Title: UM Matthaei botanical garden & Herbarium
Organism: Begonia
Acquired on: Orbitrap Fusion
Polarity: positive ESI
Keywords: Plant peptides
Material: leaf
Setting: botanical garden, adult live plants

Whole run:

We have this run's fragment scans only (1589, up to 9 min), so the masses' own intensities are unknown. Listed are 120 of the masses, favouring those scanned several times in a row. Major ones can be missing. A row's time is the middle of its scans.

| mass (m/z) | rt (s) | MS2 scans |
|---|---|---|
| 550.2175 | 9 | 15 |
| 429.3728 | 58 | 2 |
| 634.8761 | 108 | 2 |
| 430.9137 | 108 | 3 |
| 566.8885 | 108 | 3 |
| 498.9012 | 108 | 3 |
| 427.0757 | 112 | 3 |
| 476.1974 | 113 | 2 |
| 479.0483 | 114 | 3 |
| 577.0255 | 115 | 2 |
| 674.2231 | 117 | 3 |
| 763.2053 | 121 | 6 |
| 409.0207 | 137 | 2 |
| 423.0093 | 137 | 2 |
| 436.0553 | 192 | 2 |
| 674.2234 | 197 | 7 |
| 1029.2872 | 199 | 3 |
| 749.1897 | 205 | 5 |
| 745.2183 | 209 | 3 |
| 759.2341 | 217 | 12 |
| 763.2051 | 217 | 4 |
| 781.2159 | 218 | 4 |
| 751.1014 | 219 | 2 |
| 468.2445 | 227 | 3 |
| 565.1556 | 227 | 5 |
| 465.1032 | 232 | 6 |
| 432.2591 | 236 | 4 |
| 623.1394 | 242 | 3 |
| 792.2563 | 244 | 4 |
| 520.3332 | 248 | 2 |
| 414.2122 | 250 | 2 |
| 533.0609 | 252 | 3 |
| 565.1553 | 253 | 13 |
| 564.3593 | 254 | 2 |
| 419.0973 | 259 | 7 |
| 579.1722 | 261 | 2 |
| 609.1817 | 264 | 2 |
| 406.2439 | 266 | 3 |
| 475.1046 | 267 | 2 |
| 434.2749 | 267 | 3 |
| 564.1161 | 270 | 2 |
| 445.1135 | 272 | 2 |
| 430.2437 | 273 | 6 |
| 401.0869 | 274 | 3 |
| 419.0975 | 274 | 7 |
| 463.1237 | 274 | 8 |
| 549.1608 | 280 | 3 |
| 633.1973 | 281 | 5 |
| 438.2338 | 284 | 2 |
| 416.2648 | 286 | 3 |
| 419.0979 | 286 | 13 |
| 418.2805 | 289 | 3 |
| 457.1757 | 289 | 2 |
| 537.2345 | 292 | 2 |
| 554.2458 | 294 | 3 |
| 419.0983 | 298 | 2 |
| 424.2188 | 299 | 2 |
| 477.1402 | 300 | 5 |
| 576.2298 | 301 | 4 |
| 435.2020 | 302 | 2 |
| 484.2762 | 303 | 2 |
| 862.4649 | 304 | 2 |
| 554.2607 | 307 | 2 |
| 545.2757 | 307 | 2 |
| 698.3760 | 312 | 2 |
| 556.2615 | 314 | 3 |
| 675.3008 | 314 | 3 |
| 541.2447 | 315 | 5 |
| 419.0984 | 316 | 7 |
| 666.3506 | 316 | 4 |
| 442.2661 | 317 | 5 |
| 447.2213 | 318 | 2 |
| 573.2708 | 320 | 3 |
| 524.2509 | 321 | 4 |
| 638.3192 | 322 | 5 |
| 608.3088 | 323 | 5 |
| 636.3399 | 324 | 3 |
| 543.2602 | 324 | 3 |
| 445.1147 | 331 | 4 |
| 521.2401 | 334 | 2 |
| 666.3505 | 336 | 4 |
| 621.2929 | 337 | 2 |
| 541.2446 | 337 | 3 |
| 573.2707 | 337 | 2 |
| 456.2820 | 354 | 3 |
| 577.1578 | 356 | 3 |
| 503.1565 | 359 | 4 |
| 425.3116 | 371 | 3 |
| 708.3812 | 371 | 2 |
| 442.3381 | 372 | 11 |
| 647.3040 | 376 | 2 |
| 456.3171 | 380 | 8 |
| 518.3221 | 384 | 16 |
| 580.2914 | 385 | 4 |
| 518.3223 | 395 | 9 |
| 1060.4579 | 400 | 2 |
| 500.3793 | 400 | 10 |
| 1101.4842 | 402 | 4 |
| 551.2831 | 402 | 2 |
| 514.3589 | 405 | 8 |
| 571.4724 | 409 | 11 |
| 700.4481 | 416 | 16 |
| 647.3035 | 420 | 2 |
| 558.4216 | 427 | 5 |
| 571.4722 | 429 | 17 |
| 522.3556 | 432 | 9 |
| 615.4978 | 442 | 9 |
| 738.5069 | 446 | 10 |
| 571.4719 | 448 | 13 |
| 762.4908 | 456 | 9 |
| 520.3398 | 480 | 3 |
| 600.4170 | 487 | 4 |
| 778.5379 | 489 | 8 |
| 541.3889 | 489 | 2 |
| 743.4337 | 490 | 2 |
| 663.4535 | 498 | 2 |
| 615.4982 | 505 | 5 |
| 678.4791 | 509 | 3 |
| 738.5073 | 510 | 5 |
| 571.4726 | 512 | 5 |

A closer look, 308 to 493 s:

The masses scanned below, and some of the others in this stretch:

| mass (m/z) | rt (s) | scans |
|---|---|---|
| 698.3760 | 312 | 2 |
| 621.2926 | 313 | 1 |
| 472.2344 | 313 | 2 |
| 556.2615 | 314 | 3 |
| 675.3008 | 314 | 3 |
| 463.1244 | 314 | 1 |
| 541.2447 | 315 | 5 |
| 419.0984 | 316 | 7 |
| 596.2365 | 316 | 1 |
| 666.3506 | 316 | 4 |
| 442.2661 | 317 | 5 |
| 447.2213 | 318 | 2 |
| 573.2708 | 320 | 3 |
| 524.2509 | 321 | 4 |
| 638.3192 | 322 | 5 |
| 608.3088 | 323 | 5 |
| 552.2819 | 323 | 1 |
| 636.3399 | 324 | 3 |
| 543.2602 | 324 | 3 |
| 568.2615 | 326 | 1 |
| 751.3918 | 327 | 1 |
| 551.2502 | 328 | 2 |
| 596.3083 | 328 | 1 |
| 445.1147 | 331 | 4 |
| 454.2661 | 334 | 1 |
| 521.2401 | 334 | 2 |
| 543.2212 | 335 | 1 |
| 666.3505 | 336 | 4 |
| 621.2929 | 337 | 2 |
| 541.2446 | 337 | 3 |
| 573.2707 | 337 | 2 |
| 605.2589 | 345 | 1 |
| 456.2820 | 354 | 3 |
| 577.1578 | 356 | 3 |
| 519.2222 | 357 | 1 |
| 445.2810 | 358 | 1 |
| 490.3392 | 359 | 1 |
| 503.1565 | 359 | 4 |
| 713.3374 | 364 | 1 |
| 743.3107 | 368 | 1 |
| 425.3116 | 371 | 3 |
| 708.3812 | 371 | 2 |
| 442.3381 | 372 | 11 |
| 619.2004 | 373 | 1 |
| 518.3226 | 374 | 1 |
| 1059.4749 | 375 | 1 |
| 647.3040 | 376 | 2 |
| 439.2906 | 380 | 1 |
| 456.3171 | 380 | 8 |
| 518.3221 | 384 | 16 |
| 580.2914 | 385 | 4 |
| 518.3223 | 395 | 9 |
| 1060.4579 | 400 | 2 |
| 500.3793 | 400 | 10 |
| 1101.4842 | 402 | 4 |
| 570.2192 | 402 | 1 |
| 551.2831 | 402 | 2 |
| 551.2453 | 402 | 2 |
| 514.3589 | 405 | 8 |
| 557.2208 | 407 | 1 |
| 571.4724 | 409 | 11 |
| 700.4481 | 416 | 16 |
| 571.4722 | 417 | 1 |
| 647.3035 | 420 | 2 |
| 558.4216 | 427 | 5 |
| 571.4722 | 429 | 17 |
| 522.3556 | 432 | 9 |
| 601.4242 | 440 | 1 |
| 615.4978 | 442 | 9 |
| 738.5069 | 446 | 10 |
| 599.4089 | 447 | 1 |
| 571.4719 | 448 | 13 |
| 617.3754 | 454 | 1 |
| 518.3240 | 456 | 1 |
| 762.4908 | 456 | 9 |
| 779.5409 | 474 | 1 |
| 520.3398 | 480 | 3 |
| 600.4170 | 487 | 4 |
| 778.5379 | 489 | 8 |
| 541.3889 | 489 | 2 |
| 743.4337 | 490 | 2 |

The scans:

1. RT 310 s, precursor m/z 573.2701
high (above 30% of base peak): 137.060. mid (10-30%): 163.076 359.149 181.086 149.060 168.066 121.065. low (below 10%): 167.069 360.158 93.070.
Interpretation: Fragments with one fitting formula: 93.070 C7H9+.

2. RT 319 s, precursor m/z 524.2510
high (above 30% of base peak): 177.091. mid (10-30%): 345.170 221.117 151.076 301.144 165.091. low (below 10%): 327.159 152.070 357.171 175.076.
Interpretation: Likely formula C26H34O10 ([M+NH4]+, ion C26H38NO10+).
Candidates for C26H34O10 [M+NH4]+, with the chance of each: 0.18 COc1ccc(C2Oc3c(OC)cc(CCCO)cc3C2COC2OCC(O)C(O)C2O)cc1OC (in silico) | 0.82 other
Peak assignments: 151.076: C9H11O2+ | 152.070: C8H10NO2+ | 165.091: C10H13O2+ | 175.076: C11H11O2+ | 177.091: C11H13O2+ | 221.117: C13H17O3+ | 301.144: C18H21O4+ | 327.159: C20H23O4+ | 345.170: C20H25O5+ | 357.171: C21H25O5+

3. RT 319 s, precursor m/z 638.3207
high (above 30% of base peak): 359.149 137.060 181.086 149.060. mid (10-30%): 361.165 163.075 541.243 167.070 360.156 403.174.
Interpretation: Best ion formula, uncertain: C32H48NO12+.
Peak assignments: 137.060: C8H9O2+ | 149.060: C9H9O2+ | 163.075: C10H11O2+ | 167.070: C9H11O3+ | 181.086: C10H13O3+ | 359.149: C20H23O6+ | 360.156: C20H24O6+• | 361.165: C20H25O6+ | 403.174: C22H27O7+ | 541.243: C30H37O9+

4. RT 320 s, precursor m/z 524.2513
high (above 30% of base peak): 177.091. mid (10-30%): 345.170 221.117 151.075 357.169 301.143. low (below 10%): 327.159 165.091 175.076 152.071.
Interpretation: Likely formula C26H34O10 ([M+NH4]+, ion C26H38NO10+).
Candidates for C26H34O10 [M+NH4]+, with the chance of each: 0.18 COc1ccc(C2Oc3c(OC)cc(CCCO)cc3C2COC2OCC(O)C(O)C2O)cc1OC (in silico) | 0.82 other
Peak assignments: 151.075: C9H11O2+ | 152.071: C8H10NO2+ | 165.091: C10H13O2+ | 175.076: C11H11O2+ | 177.091: C11H13O2+ | 221.117: C13H17O3+ | 301.143: C18H21O4+ | 327.159: C20H23O4+ | 345.170: C20H25O5+ | 357.169: C21H25O5+

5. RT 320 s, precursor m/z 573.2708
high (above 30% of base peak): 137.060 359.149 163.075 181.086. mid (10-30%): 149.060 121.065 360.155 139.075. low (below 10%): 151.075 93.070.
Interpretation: Candidate ion formulas, none certain: C31H41O10+ 0.69. The first would be C31H40O10 as [M+H]+. Assuming C31H41O10+: assigned ions: 359.149 C20H23O6+, 181.086 C10H13O3+, 163.075 C10H11O2+, 151.075 C9H11O2+, 149.060 C9H9O2+, 139.075 C8H11O2+, 137.060 C8H9O2+, 121.065 C8H9O+, 93.070 C7H9+.

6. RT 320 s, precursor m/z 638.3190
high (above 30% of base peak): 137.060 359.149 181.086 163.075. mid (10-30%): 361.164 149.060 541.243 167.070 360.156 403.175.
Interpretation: Best ion formula, uncertain: C32H48NO12+.
Peak assignments: 137.060: C8H9O2+ | 149.060: C9H9O2+ | 163.075: C10H11O2+ | 167.070: C9H11O3+ | 181.086: C10H13O3+ | 359.149: C20H23O6+ | 360.156: C20H24O6+• | 361.164: C20H25O6+ | 403.175: C22H27O7+ | 541.243: C30H37O9+

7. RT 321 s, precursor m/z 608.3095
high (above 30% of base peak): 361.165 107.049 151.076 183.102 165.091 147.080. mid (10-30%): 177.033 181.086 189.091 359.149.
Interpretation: Candidate ion formulas, none certain: C31H46NO11+ 0.11.

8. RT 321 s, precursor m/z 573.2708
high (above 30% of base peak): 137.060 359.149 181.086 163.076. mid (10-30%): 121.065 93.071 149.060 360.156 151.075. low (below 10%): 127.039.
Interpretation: Candidate ion formulas, none certain: C31H41O10+ 0.75. The first would be C31H40O10 as [M+H]+. Assuming C31H41O10+: fragments: 359.149 C20H23O6+, 181.086 C10H13O3+, 163.076 C10H11O2+, 151.075 C9H11O2+, 149.060 C9H9O2+, 137.060 C8H9O2+, 127.039 C6H7O3+, 121.065 C8H9O+, 93.071 C7H9+.

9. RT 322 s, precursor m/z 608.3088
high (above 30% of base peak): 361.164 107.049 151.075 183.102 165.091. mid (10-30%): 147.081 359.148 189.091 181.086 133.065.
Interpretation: Fragments with one fitting formula: 107.049 C7H7O+. Candidate ion formulas, none certain: C31H46NO11+ 0.19.

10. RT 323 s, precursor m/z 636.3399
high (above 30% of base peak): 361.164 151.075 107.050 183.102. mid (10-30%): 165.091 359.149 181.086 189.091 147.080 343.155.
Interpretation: Fragments with one fitting formula: 107.050 C7H7O+. Candidate ion formulas, none certain: C33H50NO11+ 0.40.

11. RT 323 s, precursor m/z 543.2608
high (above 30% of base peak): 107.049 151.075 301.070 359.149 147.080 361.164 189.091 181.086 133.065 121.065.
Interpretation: Best ion formula, uncertain: C30H39O9+.
Peak assignments: 107.049: C7H7O+ | 121.065: C8H9O+ | 133.065: C9H9O+ | 147.080: C10H11O+ | 151.075: C9H11O2+ | 181.086: C10H13O3+ | 189.091: C12H13O2+ | 301.070: C16H13O6+ | 359.149: C20H23O6+ | 361.164: C20H25O6+

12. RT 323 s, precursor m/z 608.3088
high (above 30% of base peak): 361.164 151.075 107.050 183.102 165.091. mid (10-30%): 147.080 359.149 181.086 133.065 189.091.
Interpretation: Fragments with one fitting formula: 107.050 C7H7O+. Candidate ion formulas, none certain: C31H46NO11+ 0.21.

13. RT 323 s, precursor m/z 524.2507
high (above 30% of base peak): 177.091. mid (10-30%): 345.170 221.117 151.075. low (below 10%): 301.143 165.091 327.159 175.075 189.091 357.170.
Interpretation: Likely formula C26H34O10 ([M+NH4]+, ion C26H38NO10+).
Candidates for C26H34O10 [M+NH4]+, with the chance of each: 0.18 COc1ccc(C2Oc3c(OC)cc(CCCO)cc3C2COC2OCC(O)C(O)C2O)cc1OC (in silico) | 0.82 other
Peak assignments: 151.075: C9H11O2+ | 165.091: C10H13O2+ | 177.091: C11H13O2+ | 221.117: C13H17O3+ | 301.143: C18H21O4+ | 327.159: C20H23O4+ | 345.170: C20H25O5+

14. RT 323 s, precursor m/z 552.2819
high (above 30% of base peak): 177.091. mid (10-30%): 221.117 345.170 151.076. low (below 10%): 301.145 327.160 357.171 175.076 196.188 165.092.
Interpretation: Best ion formula, uncertain: C28H42NO10+.
Peak assignments: 151.076: C9H11O2+ | 175.076: C11H11O2+ | 177.091: C11H13O2+ | 221.117: C13H17O3+ | 301.145: C18H21O4+ | 327.160: C20H23O4+ | 345.170: C20H25O5+ | 357.171: C21H25O5+

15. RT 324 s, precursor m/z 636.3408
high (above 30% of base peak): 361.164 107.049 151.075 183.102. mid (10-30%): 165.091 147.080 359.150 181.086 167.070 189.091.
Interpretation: Fragments with one fitting formula: 107.049 C7H7O+.

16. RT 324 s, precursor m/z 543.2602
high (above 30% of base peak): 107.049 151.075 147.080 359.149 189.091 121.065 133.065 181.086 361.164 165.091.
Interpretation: Best ion formula, uncertain: C30H39O9+.
Peak assignments: 107.049: C7H7O+ | 121.065: C8H9O+ | 133.065: C9H9O+ | 147.080: C10H11O+ | 151.075: C9H11O2+ | 165.091: C10H13O2+ | 181.086: C10H13O3+ | 189.091: C12H13O2+ | 359.149: C20H23O6+ | 361.164: C20H25O6+

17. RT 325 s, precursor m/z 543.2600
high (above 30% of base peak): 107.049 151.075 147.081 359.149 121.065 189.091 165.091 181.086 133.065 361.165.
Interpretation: Best ion formula, uncertain: C30H39O9+.
Peak assignments: 107.049: C7H7O+ | 121.065: C8H9O+ | 133.065: C9H9O+ | 147.081: C10H11O+ | 151.075: C9H11O2+ | 165.091: C10H13O2+ | 181.086: C10H13O3+ | 189.091: C12H13O2+ | 359.149: C20H23O6+ | 361.165: C20H25O6+

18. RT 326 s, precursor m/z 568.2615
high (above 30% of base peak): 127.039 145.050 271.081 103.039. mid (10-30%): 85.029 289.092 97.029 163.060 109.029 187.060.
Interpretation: Best ion formula, uncertain: C24H42NO14+. Another ion of the same compound would help confirm this.
Peak assignments: 85.029: C4H5O2+ | 97.029: C5H5O2+ | 103.039: C4H7O3+ | 109.029: C6H5O2+ | 127.039: C6H7O3+ | 145.050: C6H9O4+ | 163.060: C6H11O5+ | 187.060: C8H11O5+ | 271.081: C12H15O7+ | 289.092: C12H17O8+

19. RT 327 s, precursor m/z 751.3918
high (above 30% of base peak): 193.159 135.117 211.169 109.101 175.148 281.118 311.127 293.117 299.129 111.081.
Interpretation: Fragments with one fitting formula: 135.117 C10H15+, 111.081 C7H11O+, 109.101 C8H13+.

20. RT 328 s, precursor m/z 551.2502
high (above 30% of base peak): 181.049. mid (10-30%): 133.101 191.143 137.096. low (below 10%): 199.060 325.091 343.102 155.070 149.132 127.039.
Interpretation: Likely formula C28H38O11 ([M+H]+, ion C28H39O11+). Likely class: Tannins.
Candidates for C28H38O11 [M+H]+, with the chance of each: 0.22 COc1cc(C(=O)OCC2OC(OC(C)C=CC3C(C)=CC(=O)CC3(C)C)C(O)C(O)C2O)cc(OC)c1O (in silico) | 0.78 other
Peak assignments: 133.101: C10H13+ | 137.096: C9H13O+ | 181.049: C9H9O4+ | 191.143: C13H19O+ | 199.060: C9H11O5+ | 325.091: C15H17O8+ | 343.102: C15H19O9+

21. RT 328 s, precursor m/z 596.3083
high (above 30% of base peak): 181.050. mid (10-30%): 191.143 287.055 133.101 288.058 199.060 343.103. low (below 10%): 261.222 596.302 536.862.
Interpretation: Best ion formula, uncertain: C30H46NO11+. This scan alone may not settle the call.
Peak assignments: 133.101: C10H13+ | 181.050: C9H9O4+ | 191.143: C13H19O+ | 261.222: C18H29O+ | 287.055: C15H11O6+ | 343.103: C15H19O9+ | 596.302: C30H46NO11+ precursor

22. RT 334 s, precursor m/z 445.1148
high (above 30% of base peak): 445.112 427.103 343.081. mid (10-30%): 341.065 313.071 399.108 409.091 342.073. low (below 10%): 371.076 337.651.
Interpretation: Best ion formula, uncertain: C22H21O10+. Likely class: Flavonoids.
Peak assignments: 313.071: C17H13O6+ | 341.065: C18H13O7+ | 342.073: C18H14O7+• | 343.081: C18H15O7+ | 371.076: C19H15O8+ | 399.108: C21H19O8+ | 427.103: C22H19O9+ | 445.112: C22H21O10+ precursor

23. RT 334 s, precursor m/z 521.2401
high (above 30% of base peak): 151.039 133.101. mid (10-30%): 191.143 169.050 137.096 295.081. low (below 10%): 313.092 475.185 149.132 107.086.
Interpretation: Likely formula C27H36O10 ([M+H]+, ion C27H37O10+). Likely class: Tannins.
Candidates for C27H36O10 [M+H]+, with the chance of each: 0.16 COc1cc(C(=O)OCC2OC(OC(C)C=CC3C(C)=CC(=O)CC3(C)C)C(O)C(O)C2O)ccc1O (in silico) | 0.84 other
Peak assignments: 133.101: C10H13+ | 137.096: C9H13O+ | 149.132: C11H17+ | 151.039: C8H7O3+ | 169.050: C8H9O4+ | 191.143: C13H19O+ | 295.081: C14H15O7+ | 313.092: C14H17O8+

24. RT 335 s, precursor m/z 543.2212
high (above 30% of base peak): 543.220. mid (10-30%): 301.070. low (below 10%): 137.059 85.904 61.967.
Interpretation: Comes out with scan 23, and the two masses fit one molecule, C27H36O10, as [M+H]+ there and [M+Na]+ here. That would make the ion C27H36NaO10+.
Peak assignments: 301.070: C14H14NaO6+ | 543.220: C27H36NaO10+ precursor

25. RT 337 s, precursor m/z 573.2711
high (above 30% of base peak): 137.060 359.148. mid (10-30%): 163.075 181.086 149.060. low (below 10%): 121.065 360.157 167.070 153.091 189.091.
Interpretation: Candidate ion formulas, none certain: C31H41O10+ 0.58. The first would be C31H40O10 as [M+H]+. Assuming C31H41O10+: fragments: 359.148 C20H23O6+, 189.091 C12H13O2+, 181.086 C10H13O3+, 167.070 C9H11O3+, 163.075 C10H11O2+, 153.091 C9H13O2+, 149.060 C9H9O2+, 137.060 C8H9O2+, 121.065 C8H9O+.

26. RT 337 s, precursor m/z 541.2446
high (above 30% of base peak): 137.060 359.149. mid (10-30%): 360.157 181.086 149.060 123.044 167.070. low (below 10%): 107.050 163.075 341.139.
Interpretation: Best ion formula, uncertain: C30H37O9+.
Peak assignments: 107.050: C7H7O+ | 123.044: C7H7O2+ | 137.060: C8H9O2+ | 149.060: C9H9O2+ | 163.075: C10H11O2+ | 167.070: C9H11O3+ | 181.086: C10H13O3+ | 341.139: C20H21O5+ | 359.149: C20H23O6+ | 360.157: C20H24O6+•

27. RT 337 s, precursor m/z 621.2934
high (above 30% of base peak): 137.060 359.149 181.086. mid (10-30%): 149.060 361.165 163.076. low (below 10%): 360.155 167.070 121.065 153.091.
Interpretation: Fragments with one fitting formula: 121.065 C8H9O+. Candidate ion formulas, none certain: C32H45O12+ 0.19.

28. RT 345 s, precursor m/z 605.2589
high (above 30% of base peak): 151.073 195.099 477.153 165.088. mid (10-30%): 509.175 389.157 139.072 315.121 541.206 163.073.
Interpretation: Best ion formula, uncertain: C29H42NaO12+. This scan alone may not settle the call.
Peak assignments: 139.072: C6H12NaO2+ | 151.073: C7H12NaO2+ | 163.073: C8H12NaO2+ | 165.088: C8H14NaO2+ | 195.099: C9H16NaO3+ | 315.121: C16H20NaO5+ | 389.157: C19H26NaO7+

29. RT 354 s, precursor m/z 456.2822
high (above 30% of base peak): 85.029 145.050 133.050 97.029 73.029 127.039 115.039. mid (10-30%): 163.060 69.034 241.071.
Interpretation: [M+NH4]+ of C20H38O10; a weak lead is CCCCCCCCOC1OC(COC2OC(C)C(O)C(O)C2O)C(O)C(O)C1O or something close to it. Likely class: Fatty Acyls.
Peak assignments: 69.034: C4H5O+ | 73.029: C3H5O2+ | 85.029: C4H5O2+ | 97.029: C5H5O2+ | 115.039: C5H7O3+ | 127.039: C6H7O3+ | 133.050: C5H9O4+ | 145.050: C6H9O4+ | 163.060: C6H11O5+ | 241.071: C11H13O6+

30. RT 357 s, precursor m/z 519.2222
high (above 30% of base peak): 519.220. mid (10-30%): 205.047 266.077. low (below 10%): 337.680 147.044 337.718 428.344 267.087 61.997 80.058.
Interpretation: Best ion formula, uncertain: C25H36NaO10+. This scan alone may not settle the call.
Peak assignments: 147.044: C9H7O2+ | 205.047: C9H10NaO4+ | 266.077: C11H15NaO6+• | 267.087: C13H15O6+ | 519.220: C25H36NaO10+ precursor

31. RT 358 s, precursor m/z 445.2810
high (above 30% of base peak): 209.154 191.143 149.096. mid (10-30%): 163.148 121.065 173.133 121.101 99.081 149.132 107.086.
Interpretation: Likely formula C23H40O8 ([M+H]+, ion C23H41O8+).
Peak assignments: 99.081: C6H11O+ | 107.086: C8H11+ | 121.065: C8H9O+ | 121.101: C9H13+ | 149.096: C10H13O+ | 149.132: C11H17+ | 163.148: C12H19+ | 173.133: C13H17+ | 191.143: C13H19O+ | 209.154: C13H21O2+

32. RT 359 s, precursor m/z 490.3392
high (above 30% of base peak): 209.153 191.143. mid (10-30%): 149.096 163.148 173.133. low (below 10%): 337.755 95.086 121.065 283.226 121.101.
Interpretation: Best ion formula, uncertain: C25H48NO8+.
Peak assignments: 95.086: C7H11+ | 121.065: C8H9O+ | 121.101: C9H13+ | 149.096: C10H13O+ | 163.148: C12H19+ | 173.133: C13H17+ | 191.143: C13H19O+ | 209.153: C13H21O2+ | 283.226: C17H31O3+

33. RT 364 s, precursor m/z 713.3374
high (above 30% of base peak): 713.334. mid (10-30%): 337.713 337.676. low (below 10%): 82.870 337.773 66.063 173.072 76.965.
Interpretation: Best ion formula, uncertain: C33H54NaO15+. Another ion of the same compound would help confirm this.

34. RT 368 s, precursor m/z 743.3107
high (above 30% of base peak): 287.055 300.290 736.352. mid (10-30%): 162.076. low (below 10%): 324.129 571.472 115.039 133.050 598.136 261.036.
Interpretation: Best ion formula, uncertain: C33H52NaO17+. Another ion of the same compound would help confirm this.
Peak assignments: 115.039: C5H7O3+ | 133.050: C5H9O4+ | 261.036: C11H10NaO6+

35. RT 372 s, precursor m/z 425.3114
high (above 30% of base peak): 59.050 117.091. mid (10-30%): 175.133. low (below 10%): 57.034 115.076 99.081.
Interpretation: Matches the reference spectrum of PPG (7). Formula C21H44O8, ion [M+H]+, structure C(OC(C)COC(C)COC(C)COC(C)CO)C(C)OCC(C)OCC(C)O.
Peak assignments: 57.034: C3H5O+ | 59.050: C3H7O+ | 99.081: C6H11O+ | 115.076: C6H11O2+ | 117.091: C6H13O2+ | 175.133: C9H19O3+

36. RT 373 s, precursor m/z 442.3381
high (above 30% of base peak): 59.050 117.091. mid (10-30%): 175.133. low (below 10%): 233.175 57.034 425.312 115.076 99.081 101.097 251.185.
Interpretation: Appears at about the same time as scan 35, and together they fit one molecule, C21H44O8, as [M+H]+ there and [M+NH4]+ here. [M+NH4]+ of C21H44O8, probably PPG (7), CC(O)COC(C)COC(C)COC(C)COC(C)COC(C)COC(C)CO. Likely class: Organooxygen compounds.
Candidates for C21H44O8 [M+NH4]+, with the chance of each: 0.86 PPG (7), CC(O)COC(C)COC(C)COC(C)COC(C)COC(C)COC(C)CO | 0.03 CC(O)COCC(C)OCC(C)OCC(C)OCC(C)OCC(C)OCC(C)O | 0.11 other
Peak assignments: 57.034: C3H5O+ | 59.050: C3H7O+ | 115.076: C6H11O2+ | 117.091: C6H13O2+ | 175.133: C9H19O3+ | 233.175: C12H25O4+ | 425.312: C21H45O8+

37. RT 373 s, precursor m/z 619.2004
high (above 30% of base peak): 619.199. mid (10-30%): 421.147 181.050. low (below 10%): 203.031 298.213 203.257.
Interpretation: Best ion formula, uncertain: C28H36NaO14+.
Peak assignments: 181.050: C9H9O4+ | 421.147: C19H26NaO9+ | 619.199: C28H36NaO14+ precursor

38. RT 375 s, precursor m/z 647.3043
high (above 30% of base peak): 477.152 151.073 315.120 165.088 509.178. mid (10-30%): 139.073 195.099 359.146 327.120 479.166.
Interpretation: Best ion formula, uncertain: C32H48NaO12+. Another ion of the same compound would help confirm this.
Peak assignments: 139.073: C6H12NaO2+ | 151.073: C7H12NaO2+ | 165.088: C8H14NaO2+ | 195.099: C9H16NaO3+ | 315.120: C16H20NaO5+ | 327.120: C17H20NaO5+ | 359.146: C18H24NaO6+

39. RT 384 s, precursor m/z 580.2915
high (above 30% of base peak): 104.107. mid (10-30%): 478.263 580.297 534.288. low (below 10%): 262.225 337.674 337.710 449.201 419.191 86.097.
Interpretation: Mass differences fit CH2O2 to 534.288. Fragments with one fitting formula: 104.107 C5H14NO+. Commonly read as 104.107 (choline), though other structures fit.

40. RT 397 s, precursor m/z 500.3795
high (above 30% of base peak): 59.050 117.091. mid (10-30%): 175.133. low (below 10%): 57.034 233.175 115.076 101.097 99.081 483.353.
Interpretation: [M+NH4]+ of C24H50O9, probably PPG (8), CC(O)COC(C)COC(C)COC(C)COC(C)COC(C)COC(C)COC(C)CO. Likely class: Organooxygen compounds.
Candidates for C24H50O9 [M+NH4]+, with the chance of each: 0.72 PPG (8), CC(O)COC(C)COC(C)COC(C)COC(C)COC(C)COC(C)COC(C)CO | 0.06 CC(O)COC(C)COC(C)COC(C)COCC(C)OCC(C)OCC(C)OCC(C)O | 0.22 other
Peak assignments: 57.034: C3H5O+ | 59.050: C3H7O+ | 115.076: C6H11O2+ | 117.091: C6H13O2+ | 175.133: C9H19O3+ | 233.175: C12H25O4+

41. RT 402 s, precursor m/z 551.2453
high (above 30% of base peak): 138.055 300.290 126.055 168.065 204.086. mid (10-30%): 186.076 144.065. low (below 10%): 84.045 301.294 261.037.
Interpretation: Best ion formula, uncertain: C26H40NaO11+. Another ion of the same compound would help confirm this.

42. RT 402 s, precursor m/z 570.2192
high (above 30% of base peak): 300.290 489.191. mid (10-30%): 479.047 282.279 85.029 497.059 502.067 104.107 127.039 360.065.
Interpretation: Fragments with one fitting formula: 104.107 C5H14NO+, 85.029 C4H5O2+.

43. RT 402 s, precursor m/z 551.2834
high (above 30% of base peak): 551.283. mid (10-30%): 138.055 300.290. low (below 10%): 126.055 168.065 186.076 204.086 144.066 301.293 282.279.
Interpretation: Fragments with one fitting formula: 144.066 C6H10NO3+.

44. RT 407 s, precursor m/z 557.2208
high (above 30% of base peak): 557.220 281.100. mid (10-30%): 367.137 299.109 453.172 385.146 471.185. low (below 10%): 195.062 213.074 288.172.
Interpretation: [M+Na]+ of C24H38O13, probably CC(O)CC(=O)OC(C)CC(=O)OC(C)CC(=O)OC(C)CC(=O)OC(C)CC(=O)OC(C)CC(=O)O. Likely class: Carboxylic acids and derivatives.
Candidates for C24H38O13 [M+Na]+, with the chance of each: 0.79 CC(O)CC(=O)OC(C)CC(=O)OC(C)CC(=O)OC(C)CC(=O)OC(C)CC(=O)OC(C)CC(=O)O | 0.21 other
Peak assignments: 195.062: C8H12NaO4+ | 213.074: C8H14NaO5+ | 281.100: C12H18NaO6+ | 299.109: C12H20NaO7+ | 367.137: C16H24NaO8+ | 385.146: C16H26NaO9+ | 453.172: C20H30NaO10+ | 557.220: C24H38NaO13+ precursor

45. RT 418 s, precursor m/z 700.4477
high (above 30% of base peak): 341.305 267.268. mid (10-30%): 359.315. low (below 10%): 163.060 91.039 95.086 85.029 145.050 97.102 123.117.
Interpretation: Best ion formula, uncertain: C33H66NO14+.
Peak assignments: 85.029: C4H5O2+ | 91.039: C3H7O3+ | 95.086: C7H11+ | 97.102: C7H13+ | 123.117: C9H15+ | 145.050: C6H9O4+ | 163.060: C6H11O5+ | 267.268: C18H35O+ | 341.305: C21H41O3+ | 359.315: C21H43O4+

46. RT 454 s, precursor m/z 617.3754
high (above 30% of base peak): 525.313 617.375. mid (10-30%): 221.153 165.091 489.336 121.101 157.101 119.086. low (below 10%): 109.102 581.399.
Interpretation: Fragments with one fitting formula: 157.101 C12H13+, 121.101 C9H13+, 119.086 C9H11+, 109.102 C8H13+.

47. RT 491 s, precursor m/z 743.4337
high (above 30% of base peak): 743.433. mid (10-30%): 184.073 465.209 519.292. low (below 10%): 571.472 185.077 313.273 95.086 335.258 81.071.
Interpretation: Fragments with one fitting formula: 95.086 C7H11+, 81.071 C6H9+.

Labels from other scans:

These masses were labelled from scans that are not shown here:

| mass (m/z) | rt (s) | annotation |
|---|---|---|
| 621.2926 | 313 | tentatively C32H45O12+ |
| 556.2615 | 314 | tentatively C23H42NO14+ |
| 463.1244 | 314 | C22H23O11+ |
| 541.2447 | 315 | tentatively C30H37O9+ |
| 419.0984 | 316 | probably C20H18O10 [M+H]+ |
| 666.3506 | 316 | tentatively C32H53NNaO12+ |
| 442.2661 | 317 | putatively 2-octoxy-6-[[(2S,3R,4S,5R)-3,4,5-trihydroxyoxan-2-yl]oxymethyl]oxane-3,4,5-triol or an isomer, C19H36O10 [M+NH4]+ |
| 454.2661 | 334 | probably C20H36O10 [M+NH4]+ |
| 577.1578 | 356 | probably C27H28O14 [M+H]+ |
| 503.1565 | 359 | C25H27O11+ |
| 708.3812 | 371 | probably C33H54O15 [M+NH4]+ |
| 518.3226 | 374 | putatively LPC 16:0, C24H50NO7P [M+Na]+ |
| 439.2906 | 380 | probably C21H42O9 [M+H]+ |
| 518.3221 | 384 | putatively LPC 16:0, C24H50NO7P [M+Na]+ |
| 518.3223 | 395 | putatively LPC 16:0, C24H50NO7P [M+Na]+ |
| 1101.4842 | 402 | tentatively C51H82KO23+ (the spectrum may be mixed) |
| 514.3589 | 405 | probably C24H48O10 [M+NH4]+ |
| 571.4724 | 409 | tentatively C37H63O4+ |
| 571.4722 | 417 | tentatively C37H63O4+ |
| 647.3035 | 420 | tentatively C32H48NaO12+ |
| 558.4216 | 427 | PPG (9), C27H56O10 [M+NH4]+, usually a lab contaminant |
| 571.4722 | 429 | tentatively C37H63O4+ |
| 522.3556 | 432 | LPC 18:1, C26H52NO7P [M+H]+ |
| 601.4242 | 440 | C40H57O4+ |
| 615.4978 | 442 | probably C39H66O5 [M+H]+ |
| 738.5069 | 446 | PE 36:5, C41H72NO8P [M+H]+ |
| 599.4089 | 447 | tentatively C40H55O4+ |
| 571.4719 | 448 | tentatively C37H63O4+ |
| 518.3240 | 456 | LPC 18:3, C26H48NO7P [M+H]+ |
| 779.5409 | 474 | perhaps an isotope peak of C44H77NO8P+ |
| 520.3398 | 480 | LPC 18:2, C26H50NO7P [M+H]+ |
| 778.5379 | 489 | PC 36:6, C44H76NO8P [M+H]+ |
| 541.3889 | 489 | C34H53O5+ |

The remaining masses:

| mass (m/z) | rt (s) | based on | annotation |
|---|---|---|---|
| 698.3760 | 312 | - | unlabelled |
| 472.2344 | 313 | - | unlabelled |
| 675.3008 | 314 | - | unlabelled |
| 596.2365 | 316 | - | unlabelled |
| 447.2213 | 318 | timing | probably [M+Na]+ of the molecule that gives 442.2661 (C19H36O10) |
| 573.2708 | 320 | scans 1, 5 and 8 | unlabelled |
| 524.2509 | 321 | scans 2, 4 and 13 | probably C26H34O10 [M+NH4]+ |
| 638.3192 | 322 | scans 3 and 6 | tentatively C32H48NO12+ |
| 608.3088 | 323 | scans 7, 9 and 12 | unlabelled |
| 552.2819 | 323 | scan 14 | tentatively C28H42NO10+ |
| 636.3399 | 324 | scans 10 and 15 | unlabelled |
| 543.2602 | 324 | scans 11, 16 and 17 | tentatively C30H39O9+ |
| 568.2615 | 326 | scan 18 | tentatively C24H42NO14+ |
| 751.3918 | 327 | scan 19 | unlabelled |
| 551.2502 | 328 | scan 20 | probably C28H38O11 [M+H]+ |
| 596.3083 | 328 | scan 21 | tentatively C30H46NO11+ |
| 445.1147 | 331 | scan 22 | tentatively C22H21O10+ |
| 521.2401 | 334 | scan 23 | probably C27H36O10 [M+H]+ |
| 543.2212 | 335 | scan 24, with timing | probably [M+Na]+ of the molecule that gives 521.2401 (C27H36O10) |
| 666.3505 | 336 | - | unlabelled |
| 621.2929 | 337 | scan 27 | unlabelled |
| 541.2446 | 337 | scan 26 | tentatively C30H37O9+ |
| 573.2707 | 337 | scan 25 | unlabelled |
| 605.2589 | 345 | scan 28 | tentatively C29H42NaO12+ |
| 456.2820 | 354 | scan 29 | tentatively CCCCCCCCOC1OC(COC2OC(C)C(O)C(O)C2O)C(O)C(O)C1O or an isomer, C20H38O10 [M+NH4]+ |
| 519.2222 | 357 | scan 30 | tentatively C25H36NaO10+ |
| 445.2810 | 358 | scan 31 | probably C23H40O8 [M+H]+ |
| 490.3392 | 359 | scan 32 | tentatively C25H48NO8+ |
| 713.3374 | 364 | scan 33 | tentatively C33H54NaO15+ |
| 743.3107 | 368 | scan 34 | tentatively C33H52NaO17+ |
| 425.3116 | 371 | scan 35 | putatively PPG (7), C21H44O8 [M+H]+, usually a lab contaminant |
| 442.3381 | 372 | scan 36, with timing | probably [M+NH4]+ of the molecule that gives 425.3116 (putatively PPG (7)), usually a lab contaminant |
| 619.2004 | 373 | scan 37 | tentatively C28H36NaO14+ |
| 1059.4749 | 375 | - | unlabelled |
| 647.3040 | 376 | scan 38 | tentatively C32H48NaO12+ |
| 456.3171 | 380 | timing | probably [M+NH4]+ of the molecule that gives 439.2906 (C21H42O9) |
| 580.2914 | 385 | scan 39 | unlabelled |
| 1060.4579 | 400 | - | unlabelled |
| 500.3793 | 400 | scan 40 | likely PPG (8), C24H50O9 [M+NH4]+, usually a lab contaminant |
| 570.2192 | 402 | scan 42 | unlabelled |
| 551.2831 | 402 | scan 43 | unlabelled |
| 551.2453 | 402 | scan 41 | tentatively C26H40NaO11+ |
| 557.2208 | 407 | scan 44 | likely CC(O)CC(=O)OC(C)CC(=O)OC(C)CC(=O)OC(C)CC(=O)OC(C)CC(=O)OC(C)CC(=O)O, C24H38O13 [M+Na]+, usually a lab contaminant |
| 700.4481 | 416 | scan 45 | tentatively C33H66NO14+ |
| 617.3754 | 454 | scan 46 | unlabelled |
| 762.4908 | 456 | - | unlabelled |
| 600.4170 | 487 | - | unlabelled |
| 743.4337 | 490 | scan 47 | unlabelled |

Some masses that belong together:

- At 317 s, 2 masses probably come from one molecule, putatively 2-octoxy-6-[[(2S,3R,4S,5R)-3,4,5-trihydroxyoxan-2-yl]oxymethyl]oxane-3,4,5-triol or an isomer (C19H36O10): 442.2661 [M+NH4]+ and 447.2213 [M+Na]+.
- At 334 s, 2 masses probably come from one molecule, C27H36O10: 521.2401 [M+H]+ and 543.2212 [M+Na]+.
- At 371 s, 2 masses probably come from one molecule, putatively PPG (7) (C21H44O8), usually a lab contaminant: 425.3116 [M+H]+ and 442.3381 [M+NH4]+.
- At 380 s, 2 masses probably come from one molecule, C21H42O9: 439.2906 [M+H]+ and 456.3171 [M+NH4]+.